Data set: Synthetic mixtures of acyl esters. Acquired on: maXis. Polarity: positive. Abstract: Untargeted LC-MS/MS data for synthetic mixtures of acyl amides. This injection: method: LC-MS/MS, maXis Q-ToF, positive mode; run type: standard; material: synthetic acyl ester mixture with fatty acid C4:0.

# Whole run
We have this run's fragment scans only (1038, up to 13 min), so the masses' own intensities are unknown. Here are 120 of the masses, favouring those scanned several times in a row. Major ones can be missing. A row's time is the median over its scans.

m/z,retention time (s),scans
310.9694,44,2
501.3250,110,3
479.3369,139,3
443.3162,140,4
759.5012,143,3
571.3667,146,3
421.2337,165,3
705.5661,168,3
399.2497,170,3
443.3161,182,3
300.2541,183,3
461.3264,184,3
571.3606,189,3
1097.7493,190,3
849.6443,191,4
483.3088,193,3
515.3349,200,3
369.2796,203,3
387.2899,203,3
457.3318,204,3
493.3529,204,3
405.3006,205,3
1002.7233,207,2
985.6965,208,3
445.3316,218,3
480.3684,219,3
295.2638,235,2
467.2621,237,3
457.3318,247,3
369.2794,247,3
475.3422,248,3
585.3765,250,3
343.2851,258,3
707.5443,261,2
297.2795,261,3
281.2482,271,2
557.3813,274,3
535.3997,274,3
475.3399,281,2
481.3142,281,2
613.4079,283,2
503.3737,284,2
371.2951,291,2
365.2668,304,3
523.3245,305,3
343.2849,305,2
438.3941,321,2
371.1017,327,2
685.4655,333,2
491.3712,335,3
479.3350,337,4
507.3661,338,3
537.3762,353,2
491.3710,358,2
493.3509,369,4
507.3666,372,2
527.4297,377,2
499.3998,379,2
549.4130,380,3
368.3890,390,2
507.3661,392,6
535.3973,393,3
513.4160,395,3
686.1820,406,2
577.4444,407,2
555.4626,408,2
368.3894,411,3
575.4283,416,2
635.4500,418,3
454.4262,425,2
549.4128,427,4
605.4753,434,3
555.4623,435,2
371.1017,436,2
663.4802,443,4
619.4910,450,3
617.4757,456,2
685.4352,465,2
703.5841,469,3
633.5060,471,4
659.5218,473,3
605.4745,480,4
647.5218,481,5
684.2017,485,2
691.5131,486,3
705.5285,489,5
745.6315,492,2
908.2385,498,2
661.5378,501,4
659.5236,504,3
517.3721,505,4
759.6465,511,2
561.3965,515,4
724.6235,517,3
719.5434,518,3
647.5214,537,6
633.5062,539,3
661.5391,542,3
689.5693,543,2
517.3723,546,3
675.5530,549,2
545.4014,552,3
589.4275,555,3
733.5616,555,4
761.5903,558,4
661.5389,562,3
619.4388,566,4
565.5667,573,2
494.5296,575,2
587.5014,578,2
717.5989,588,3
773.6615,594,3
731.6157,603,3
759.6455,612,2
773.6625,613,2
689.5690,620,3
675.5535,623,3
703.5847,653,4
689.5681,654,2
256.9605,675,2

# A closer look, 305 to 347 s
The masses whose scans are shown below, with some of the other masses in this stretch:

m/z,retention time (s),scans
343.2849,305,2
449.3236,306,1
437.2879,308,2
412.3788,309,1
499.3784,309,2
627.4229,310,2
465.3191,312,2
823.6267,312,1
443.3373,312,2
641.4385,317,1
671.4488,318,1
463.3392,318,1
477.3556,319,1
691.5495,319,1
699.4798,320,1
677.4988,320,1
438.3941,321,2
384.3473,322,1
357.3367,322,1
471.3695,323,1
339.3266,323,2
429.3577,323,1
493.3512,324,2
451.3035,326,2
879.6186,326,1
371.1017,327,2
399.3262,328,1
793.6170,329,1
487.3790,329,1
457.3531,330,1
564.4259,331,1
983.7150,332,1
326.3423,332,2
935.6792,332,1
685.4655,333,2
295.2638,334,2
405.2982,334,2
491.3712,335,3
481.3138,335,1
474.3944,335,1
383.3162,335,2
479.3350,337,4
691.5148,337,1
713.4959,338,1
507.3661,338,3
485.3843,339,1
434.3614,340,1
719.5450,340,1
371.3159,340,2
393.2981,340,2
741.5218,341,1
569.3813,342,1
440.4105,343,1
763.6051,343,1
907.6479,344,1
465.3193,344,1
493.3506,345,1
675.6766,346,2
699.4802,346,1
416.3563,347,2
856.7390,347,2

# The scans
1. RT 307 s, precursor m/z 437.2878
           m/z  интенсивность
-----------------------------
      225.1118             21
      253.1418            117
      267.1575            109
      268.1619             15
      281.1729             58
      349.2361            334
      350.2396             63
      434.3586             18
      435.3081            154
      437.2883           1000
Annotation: Tentative composition C23H42NaO6+.
Assigned peaks: 437.2883 C23H42NaO6+ (precursor); 349.2361 C21H33O4+; 267.1575 C15H23O4+; 253.1418 C14H21O4+; 225.1118 C12H17O4+

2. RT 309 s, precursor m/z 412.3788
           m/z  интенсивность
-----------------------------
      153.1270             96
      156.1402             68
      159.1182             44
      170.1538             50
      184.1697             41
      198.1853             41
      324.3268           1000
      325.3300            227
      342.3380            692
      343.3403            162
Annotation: Ion formula C25H50NO3+; adduct and structure open.

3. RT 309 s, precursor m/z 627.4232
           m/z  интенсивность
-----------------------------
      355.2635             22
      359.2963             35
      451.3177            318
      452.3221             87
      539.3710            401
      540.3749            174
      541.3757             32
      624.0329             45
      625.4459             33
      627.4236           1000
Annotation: C36H60NaO7+; most likely C36H60O7 as [M+Na]+. No structure assigned.
Assigned peaks: 627.4236 C36H60NaO7+ (precursor); 451.3177 C28H44NaO3+; 355.2635 C24H35O2+

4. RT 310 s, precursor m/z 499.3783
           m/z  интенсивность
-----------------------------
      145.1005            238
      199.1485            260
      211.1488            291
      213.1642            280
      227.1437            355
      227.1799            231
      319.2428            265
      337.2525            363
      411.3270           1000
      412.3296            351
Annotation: Tentative composition C32H51O4+. This scan alone may not settle the call.

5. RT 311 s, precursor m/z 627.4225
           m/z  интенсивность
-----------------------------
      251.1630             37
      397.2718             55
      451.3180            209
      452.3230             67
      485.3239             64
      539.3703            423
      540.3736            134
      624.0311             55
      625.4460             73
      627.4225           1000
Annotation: C36H60NaO7+; most likely C36H60O7 as [M+Na]+. No structure assigned.
Assigned peaks: 627.4225 C36H60NaO7+ (precursor); 451.3180 C28H44NaO3+; 251.1630 C15H23O3+

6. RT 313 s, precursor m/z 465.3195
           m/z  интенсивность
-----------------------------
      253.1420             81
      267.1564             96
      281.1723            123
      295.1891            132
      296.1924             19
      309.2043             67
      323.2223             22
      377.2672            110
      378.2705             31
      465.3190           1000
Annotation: Tentative composition C25H46NaO6+.
Assigned peaks: 465.3190 C25H46NaO6+ (precursor); 323.2223 C19H31O4+; 295.1891 C17H27O4+; 281.1723 C14H26NaO4+; 267.1564 C13H24NaO4+; 253.1420 C14H21O4+

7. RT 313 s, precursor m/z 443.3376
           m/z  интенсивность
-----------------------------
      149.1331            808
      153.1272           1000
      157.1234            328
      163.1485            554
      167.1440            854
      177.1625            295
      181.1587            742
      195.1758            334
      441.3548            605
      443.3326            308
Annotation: C25H47O6+; most likely C25H46O6 as [M+H]+. No structure assigned.
Assigned peaks: 443.3326 C25H47O6+ (precursor); 181.1587 C12H21O+; 177.1625 C13H21+; 163.1485 C12H19+; 153.1272 C10H17O+; 149.1331 C11H17+

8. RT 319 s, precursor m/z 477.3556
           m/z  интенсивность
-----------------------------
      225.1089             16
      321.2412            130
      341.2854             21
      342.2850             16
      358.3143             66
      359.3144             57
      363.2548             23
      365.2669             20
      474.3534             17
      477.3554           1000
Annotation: Tentative composition C29H49O5+. This scan alone may not settle the call.
Assigned peaks: 477.3554 C29H49O5+ (precursor); 365.2669 C22H37O4+; 359.3144 C21H43O4+; 321.2412 C20H33O3+

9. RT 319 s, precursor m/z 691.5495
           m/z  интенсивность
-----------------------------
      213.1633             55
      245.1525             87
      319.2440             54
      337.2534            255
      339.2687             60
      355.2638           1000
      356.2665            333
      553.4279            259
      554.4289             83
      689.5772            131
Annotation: C42H75O7+; most likely C42H74O7 as [M+H]+. No structure assigned. This scan alone may not settle the call.
Assigned peaks: 355.2638 C24H35O2+; 339.2687 C24H35O+; 337.2534 C24H33O+; 245.1525 C16H21O2+; 213.1633 C16H21+
Possible structures for C42H74O7 [M+H]+ (probability): CCCCCCC(O)CCCCCCCCCCC(=O)OC1CCC2(C)C(C1)CC(O)C1C2CC(O)C2(C)C(C(C)CCC(=O)O)CCC12 (in silico) 0.12; CCCCCCC(CCCCCCCCCCC(=O)O)OC(=O)CCC(C)C1CCC2C3C(O)CC4CC(O)CCC4(C)C3CC(O)C12C (in silico) 0.03; other 0.85

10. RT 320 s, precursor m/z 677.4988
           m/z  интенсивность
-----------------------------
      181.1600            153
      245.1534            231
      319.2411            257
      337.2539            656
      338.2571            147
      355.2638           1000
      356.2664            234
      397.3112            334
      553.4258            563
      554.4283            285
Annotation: Tentative composition C40H69O8+. This ion alone may not settle the call.

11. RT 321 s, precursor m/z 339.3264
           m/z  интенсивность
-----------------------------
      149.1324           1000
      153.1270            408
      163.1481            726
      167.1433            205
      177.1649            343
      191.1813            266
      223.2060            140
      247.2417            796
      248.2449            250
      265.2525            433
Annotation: C22H43O2+; most likely C22H42O2 as [M+H]+. No structure assigned. Likely class: Fatty Acyls.
Assigned peaks: 265.2525 C18H33O+ loss of C4H10O; 223.2060 C15H27O+; 167.1433 C11H19O+; 163.1481 C12H19+; 153.1270 C10H17O+; 149.1324 C11H17+

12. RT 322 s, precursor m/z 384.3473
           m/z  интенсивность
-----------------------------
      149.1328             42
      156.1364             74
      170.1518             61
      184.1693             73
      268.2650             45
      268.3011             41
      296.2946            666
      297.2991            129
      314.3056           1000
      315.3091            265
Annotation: C23H46NO3+; most likely C23H45NO3 as [M+H]+. No structure assigned.
Assigned peaks: 314.3056 C19H40NO2+ loss of C4H6O; 296.2946 C19H38NO+ loss of C4H8O2; 184.1693 C11H22NO+; 149.1328 C11H17+

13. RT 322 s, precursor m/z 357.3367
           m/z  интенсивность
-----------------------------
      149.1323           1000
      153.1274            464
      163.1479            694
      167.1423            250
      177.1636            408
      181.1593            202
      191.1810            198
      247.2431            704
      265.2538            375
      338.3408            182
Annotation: C22H45O3+; most likely C22H44O3 as [M+H]+. No structure assigned. Likely class: Fatty Acyls.
Assigned peaks: 181.1593 C12H21O+; 177.1636 C13H21+; 167.1423 C11H19O+; 163.1479 C12H19+; 153.1274 C10H17O+; 149.1323 C11H17+

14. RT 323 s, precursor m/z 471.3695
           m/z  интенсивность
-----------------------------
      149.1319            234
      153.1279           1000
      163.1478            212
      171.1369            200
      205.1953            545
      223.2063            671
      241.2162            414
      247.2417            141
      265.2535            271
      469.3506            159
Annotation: Tentative composition C27H51O6+.
Assigned peaks: 247.2417 C18H31+; 241.2162 C15H29O2+; 205.1953 C15H25+; 171.1369 C10H19O2+; 163.1478 C12H19+; 153.1279 C10H17O+; 149.1319 C11H17+

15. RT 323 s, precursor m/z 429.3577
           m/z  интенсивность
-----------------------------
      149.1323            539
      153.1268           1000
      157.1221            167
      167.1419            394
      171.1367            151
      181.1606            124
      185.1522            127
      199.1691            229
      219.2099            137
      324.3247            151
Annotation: Ion formula C25H49O5+; adduct and structure open.
Assigned peaks: 219.2099 C16H27+; 199.1691 C12H23O2+; 171.1367 C10H19O2+; 167.1419 C11H19O+; 157.1221 C9H17O2+; 153.1268 C10H17O+; 149.1323 C11H17+

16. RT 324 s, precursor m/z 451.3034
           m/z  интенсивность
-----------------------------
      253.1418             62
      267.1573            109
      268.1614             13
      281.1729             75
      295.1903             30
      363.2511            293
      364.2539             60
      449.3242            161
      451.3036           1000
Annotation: Tentative composition C24H44NaO6+.
Assigned peaks: 451.3036 C24H44NaO6+ (precursor); 295.1903 C17H27O4+; 267.1573 C13H24NaO4+

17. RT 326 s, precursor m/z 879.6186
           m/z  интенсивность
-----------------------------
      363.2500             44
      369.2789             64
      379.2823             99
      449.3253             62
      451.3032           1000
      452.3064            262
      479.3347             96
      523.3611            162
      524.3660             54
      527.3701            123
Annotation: Tentatively Triheptanoin, CCCCCCC(=O)OCC(COC(=O)CCCCCC)OC(=O)CCCCCC or a related isomer (C24H44O6, [2M+Na]+). This ion alone may not settle the call.
Assigned peaks: 527.3701 C31H52NaO5+; 449.3253 C27H45O5+; 369.2789 C25H37O2+; 363.2500 C20H36NaO4+

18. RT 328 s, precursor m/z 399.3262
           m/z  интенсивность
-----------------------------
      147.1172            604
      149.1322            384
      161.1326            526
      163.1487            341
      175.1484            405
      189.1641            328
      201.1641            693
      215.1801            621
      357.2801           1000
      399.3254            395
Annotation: Tentative composition C27H43O2+. Likely class: Steroids and steroid derivatives.
Assigned peaks: 399.3254 C27H43O2+ (precursor); 201.1641 C15H21+; 189.1641 C14H21+; 175.1484 C13H19+; 163.1487 C12H19+; 161.1326 C12H17+; 149.1322 C11H17+; 147.1172 C11H15+
Possible structures for C27H46O4 [M+H-2H2O]+ (probability): CC(C)OC(=O)CCC(C)C1CCC2C3C(O)CC4CC(O)CCC4(C)C3CCC12C 0.08; CC(C)OC(=O)CCC(C)C1CCC2C3CC(O)C4CC(O)CCC4(C)C3CCC12C (in silico) 0.06; CC(C)OC1CC2CC(O)CCC2(C)C2CCC3(C)C(C(C)CCC(=O)O)CCC3C12 0.05; CC(C)OC1CCC2(C)C(C1)CC(O)C1C2CCC2(C)C(C(C)CCC(=O)O)CCC12 0.04; other 0.77

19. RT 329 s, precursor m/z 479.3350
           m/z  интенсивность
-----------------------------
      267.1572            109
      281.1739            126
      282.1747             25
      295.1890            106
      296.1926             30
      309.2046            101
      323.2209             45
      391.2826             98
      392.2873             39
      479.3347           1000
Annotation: Tentative composition C26H48NaO6+.
Assigned peaks: 479.3347 C26H48NaO6+ (precursor); 323.2209 C19H31O4+; 309.2046 C18H29O4+; 295.1890 C17H27O4+; 281.1739 C16H25O4+; 267.1572 C13H24NaO4+

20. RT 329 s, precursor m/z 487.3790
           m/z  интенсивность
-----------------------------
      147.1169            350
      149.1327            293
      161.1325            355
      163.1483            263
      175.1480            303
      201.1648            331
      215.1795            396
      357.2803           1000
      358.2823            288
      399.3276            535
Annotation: Tentative composition C31H51O4+.

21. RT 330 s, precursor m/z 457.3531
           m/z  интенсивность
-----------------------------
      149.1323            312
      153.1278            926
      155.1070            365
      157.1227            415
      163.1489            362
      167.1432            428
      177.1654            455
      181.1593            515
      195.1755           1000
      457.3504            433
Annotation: C26H49O6+; most likely C26H48O6 as [M+H]+. No structure assigned. Likely class: Fatty Acyls.
Assigned peaks: 457.3504 C26H49O6+ (precursor); 181.1593 C12H21O+; 167.1432 C11H19O+; 157.1227 C9H17O2+; 155.1070 C9H15O2+; 153.1278 C10H17O+; 149.1323 C11H17+

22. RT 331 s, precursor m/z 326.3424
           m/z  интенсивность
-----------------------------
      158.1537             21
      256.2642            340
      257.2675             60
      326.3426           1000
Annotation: C21H44NO+; most likely C21H43NO as [M+H]+. No structure assigned. Likely class: Fatty Acyls.
Assigned peaks: 326.3426 C21H44NO+ (precursor); 256.2642 C16H34NO+ loss of C5H10; 158.1537 C9H20NO+
Possible structures for C21H43NO [M+H]+ (probability): amylamine-C16:0, CCCCCCCCCCCCCCCC(=O)NCCCCC 0.16; N-(3-methylbutyl)hexadecanamide, CCCCCCCCCCCCCCCC(=O)NCCC(C)C 0.10; CCCCCCCCCCCCCCCC(=O)NCC(C)CC (in silico) 0.06; other 0.68

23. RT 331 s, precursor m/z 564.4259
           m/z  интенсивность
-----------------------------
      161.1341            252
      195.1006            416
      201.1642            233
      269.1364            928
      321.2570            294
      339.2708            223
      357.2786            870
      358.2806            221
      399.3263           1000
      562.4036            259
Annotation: Tentative composition C33H58NO6+.
Assigned peaks: 399.3263 C27H43O2+; 357.2786 C24H37O2+; 201.1642 C15H21+; 195.1006 C11H15O3+

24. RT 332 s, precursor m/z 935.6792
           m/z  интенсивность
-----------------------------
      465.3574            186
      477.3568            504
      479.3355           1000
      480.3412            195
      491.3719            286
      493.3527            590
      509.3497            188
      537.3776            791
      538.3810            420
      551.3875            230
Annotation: C52H96NaO12+; most likely C26H48O6 as [2M+Na]+. No structure assigned. Likely class: Fatty Acyls. This ion alone may not settle the call.
Assigned peaks: 493.3527 C29H49O6+; 477.3568 C29H49O5+; 465.3574 C28H49O5+

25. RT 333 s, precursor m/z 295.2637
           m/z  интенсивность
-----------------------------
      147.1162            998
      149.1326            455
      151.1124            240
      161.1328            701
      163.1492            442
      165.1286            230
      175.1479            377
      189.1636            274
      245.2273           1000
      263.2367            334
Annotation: Neutral losses: CH4O to 263.2367. Low-mass fragments fit 149.1326 C11H17+. Formula: undetermined. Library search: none.

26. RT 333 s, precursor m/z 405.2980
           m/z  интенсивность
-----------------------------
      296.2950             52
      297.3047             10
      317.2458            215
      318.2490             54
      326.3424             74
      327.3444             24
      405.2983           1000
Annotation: C23H42NaO4+; most likely C23H42O4 as [M+Na]+. No structure assigned.

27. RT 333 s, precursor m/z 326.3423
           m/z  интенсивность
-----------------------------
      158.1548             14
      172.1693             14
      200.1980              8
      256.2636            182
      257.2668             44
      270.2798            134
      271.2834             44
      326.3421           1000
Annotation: C21H44NO+; most likely C21H43NO as [M+H]+. No structure assigned. Likely class: Fatty Acyls.
Assigned peaks: 326.3421 C21H44NO+ (precursor); 270.2798 C17H36NO+ loss of C4H8; 256.2636 C16H34NO+ loss of C5H10; 172.1693 C10H22NO+
Possible structures for C21H43NO [M+H]+ (probability): N-(3-methylbutyl)hexadecanamide, CCCCCCCCCCCCCCCC(=O)NCCC(C)C 0.23; amylamine-C16:0, CCCCCCCCCCCCCCCC(=O)NCCCCC 0.09; CCCCCCCCCCCCCCCC(=O)NCC(C)CC (in silico) 0.04; other 0.64

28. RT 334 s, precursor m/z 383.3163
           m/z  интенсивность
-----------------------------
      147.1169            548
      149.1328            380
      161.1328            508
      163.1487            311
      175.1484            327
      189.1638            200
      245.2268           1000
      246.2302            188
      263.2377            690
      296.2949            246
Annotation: Elutes with scan 26, and the two masses fit one molecule, C23H42O4, as [M+Na]+ there and [M+H]+ here. The ion is then C23H43O4+.
Assigned peaks: 263.2377 C18H31O+; 189.1638 C14H21+; 175.1484 C13H19+; 163.1487 C12H19+; 161.1328 C12H17+; 149.1328 C11H17+; 147.1169 C11H15+
Possible structures for C23H42O4 [M+H]+ (probability): CCCCCCC(CC=CCCCCCCCC(=O)OC)OC(=O)CCC (in silico) 0.11; 8-pentanoyloxyoctadec-9-enoic acid, CCCCCCCCC=CC(CCCCCCC(=O)O)OC(=O)CCCC 0.03; other 0.86

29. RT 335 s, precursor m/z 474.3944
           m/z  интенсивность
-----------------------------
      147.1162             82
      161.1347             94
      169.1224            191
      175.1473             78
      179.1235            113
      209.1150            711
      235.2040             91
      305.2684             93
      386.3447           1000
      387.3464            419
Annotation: Ion formula C30H52NO3+; adduct and structure open.

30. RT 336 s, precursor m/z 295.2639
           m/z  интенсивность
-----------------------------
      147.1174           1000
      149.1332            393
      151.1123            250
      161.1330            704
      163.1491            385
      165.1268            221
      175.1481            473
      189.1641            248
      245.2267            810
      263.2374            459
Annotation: Neutral losses: CH4O to 263.2374. Formula: undetermined. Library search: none.

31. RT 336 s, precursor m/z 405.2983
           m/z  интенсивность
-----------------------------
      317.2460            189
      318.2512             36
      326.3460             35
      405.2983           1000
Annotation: C23H42NaO4+; most likely C23H42O4 as [M+Na]+. No structure assigned.

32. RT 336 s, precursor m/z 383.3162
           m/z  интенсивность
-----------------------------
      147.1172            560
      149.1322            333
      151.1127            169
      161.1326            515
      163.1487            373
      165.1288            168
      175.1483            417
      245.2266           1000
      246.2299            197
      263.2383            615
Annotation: Appears at about the same time as scan 26, and together they fit one molecule, C23H42O4, as [M+Na]+ there and [M+H]+ here. That would make the ion C23H43O4+.
Assigned peaks: 175.1483 C13H19+; 163.1487 C12H19+; 161.1326 C12H17+; 149.1322 C11H17+; 147.1172 C11H15+
Possible structures for C23H42O4 [M+H]+ (probability): CCCCCCC(CC=CCCCCCCCC(=O)OC)OC(=O)CCC (in silico) 0.11; 8-pentanoyloxyoctadec-9-enoic acid, CCCCCCCCC=CC(CCCCCCC(=O)O)OC(=O)CCCC 0.03; other 0.86

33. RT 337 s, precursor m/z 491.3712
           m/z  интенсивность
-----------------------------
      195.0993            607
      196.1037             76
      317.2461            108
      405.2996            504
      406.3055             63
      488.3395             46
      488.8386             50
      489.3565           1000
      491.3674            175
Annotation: Tentative formulas, best first: C28H52NaO5+, score 0.10. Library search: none.

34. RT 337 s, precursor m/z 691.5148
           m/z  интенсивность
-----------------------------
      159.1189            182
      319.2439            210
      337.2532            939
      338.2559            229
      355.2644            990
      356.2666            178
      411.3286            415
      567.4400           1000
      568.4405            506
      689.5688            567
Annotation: Ion formula C41H71O8+; adduct and structure open. This scan alone may not settle the call.

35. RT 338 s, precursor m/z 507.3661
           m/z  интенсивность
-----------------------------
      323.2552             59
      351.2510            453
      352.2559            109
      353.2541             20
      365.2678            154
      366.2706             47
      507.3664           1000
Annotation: C28H52NaO6+; most likely C28H52O6 as [M+Na]+. No structure assigned. This scan alone may not settle the call.
Assigned peaks: 507.3664 C28H52NaO6+ (precursor); 365.2678 C22H37O4+; 323.2552 C18H36NaO3+

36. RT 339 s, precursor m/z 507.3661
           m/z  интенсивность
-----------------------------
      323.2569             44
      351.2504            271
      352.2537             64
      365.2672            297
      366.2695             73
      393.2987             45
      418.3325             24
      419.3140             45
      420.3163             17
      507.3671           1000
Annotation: C28H52NaO6+; most likely C28H52O6 as [M+Na]+. No structure assigned. This scan alone may not settle the call.
Assigned peaks: 507.3671 C28H52NaO6+ (precursor); 351.2504 C19H36NaO4+; 323.2569 C20H35O3+

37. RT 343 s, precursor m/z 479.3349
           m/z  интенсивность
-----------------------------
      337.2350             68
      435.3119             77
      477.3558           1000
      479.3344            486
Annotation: Elutes with scan 24, and together they fit one molecule, C26H48O6, as [2M+Na]+ there and [M+Na]+ here. That would make the ion C26H48NaO6+.

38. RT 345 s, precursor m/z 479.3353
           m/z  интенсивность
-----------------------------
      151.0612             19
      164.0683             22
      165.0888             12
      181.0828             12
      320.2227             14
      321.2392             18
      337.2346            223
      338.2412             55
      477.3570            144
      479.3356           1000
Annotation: This mass peaks at the same time as that of scan 24, and together they fit one molecule, C26H48O6, as [2M+Na]+ there and [M+Na]+ here. So this ion is probably C26H48NaO6+.
Assigned peaks: 479.3356 C26H48NaO6+ (precursor); 337.2346 C18H34NaO4+; 321.2392 C18H34NaO3+; 181.0828 C8H14NaO3+; 165.0888 C8H14NaO2+

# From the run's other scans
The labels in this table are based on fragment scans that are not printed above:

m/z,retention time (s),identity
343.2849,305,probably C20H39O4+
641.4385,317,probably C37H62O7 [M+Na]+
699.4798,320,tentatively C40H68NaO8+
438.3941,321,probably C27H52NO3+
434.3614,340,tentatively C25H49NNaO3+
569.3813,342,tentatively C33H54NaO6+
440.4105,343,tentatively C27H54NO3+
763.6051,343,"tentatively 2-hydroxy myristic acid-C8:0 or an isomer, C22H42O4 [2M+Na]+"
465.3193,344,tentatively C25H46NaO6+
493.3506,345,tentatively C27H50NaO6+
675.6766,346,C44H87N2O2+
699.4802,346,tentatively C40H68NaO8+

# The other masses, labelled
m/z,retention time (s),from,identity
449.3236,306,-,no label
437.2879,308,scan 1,tentatively C23H42NaO6+
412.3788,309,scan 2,probably C25H50NO3+
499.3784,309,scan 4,tentatively C32H51O4+
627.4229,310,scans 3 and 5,probably C36H60O7 [M+Na]+
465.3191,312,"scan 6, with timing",probably [M+Na]+ of the molecule that gives 443.3373 (C25H46O6)
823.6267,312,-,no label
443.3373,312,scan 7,probably C25H46O6 [M+H]+
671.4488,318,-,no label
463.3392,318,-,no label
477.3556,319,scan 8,tentatively C29H49O5+
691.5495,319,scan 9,probably C42H74O7 [M+H]+
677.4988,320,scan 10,tentatively C40H69O8+
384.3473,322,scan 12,probably C23H45NO3 [M+H]+
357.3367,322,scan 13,probably C22H44O3 [M+H]+
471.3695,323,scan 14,tentatively C27H51O6+
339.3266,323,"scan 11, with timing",probably [M+H-H2O]+ of the molecule that gives 357.3367 (C22H44O3)
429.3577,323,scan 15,C25H49O5+
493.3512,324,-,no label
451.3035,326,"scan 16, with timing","probably [M+Na]+ of the molecule that gives 879.6186 (tentatively Triheptanoin or an isomer), often an added standard"
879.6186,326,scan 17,"tentatively Triheptanoin or an isomer, C24H44O6 [2M+Na]+, often an added standard"
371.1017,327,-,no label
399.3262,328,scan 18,tentatively C27H43O2+
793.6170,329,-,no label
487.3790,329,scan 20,tentatively C31H51O4+
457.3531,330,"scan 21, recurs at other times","probably C26H48O6 [M+H]+ (perhaps background, or a peak's tail)"
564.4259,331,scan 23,tentatively C33H58NO6+
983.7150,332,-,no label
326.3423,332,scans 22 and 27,probably C21H43NO [M+H]+
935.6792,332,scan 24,probably C26H48O6 [2M+Na]+
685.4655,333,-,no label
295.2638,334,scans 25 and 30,no label
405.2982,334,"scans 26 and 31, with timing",probably [M+Na]+ of the molecule that gives 383.3162 (C23H42O4)
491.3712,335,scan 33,no label
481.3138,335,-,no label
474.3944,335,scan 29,probably C30H52NO3+
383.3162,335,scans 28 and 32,probably C23H42O4 [M+H]+
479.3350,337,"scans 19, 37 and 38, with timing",probably [M+Na]+ of the molecule that gives 935.6792 (C26H48O6)
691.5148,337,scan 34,probably C41H71O8+
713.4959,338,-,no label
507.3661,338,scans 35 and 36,probably C28H52O6 [M+Na]+
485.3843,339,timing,probably [M+H]+ of the molecule that gives 507.3661 (C28H52O6)
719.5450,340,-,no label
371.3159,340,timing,probably [M+H]+ of the molecule that gives 763.6051 (tentatively 2-hydroxy myristic acid-C8:0 or an isomer)
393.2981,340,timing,probably [M+Na]+ of the molecule that gives 763.6051 (tentatively 2-hydroxy myristic acid-C8:0 or an isomer)
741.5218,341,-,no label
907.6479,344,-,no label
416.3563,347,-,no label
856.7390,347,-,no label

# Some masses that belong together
- At 312 s, 2 masses probably come from one molecule, C25H46O6: 443.3373 [M+H]+ and 465.3191 [M+Na]+.
- At 322 s, 2 masses probably come from one molecule, C22H44O3: 357.3367 [M+H]+ and 339.3266 [M+H-H2O]+.
- At 326 s, 2 masses probably come from one molecule, tentatively Triheptanoin or an isomer (C24H44O6), often an added standard: 879.6186 [2M+Na]+ and 451.3035 [M+Na]+.
- At 332 s, 2 masses probably come from one molecule, C26H48O6: 935.6792 [2M+Na]+ and 479.3350 [M+Na]+.
- At 335 s, 2 masses probably come from one molecule, C23H42O4: 383.3162 [M+H]+ and 405.2982 [M+Na]+.
- At 338 s, 2 masses probably come from one molecule, C28H52O6: 507.3661 [M+Na]+ and 485.3843 [M+H]+.
- At 343 s, 3 masses probably come from one molecule, tentatively 2-hydroxy myristic acid-C8:0 or an isomer (C22H42O4): 763.6051 [2M+Na]+, 371.3159 [M+H]+ and 393.2981 [M+Na]+.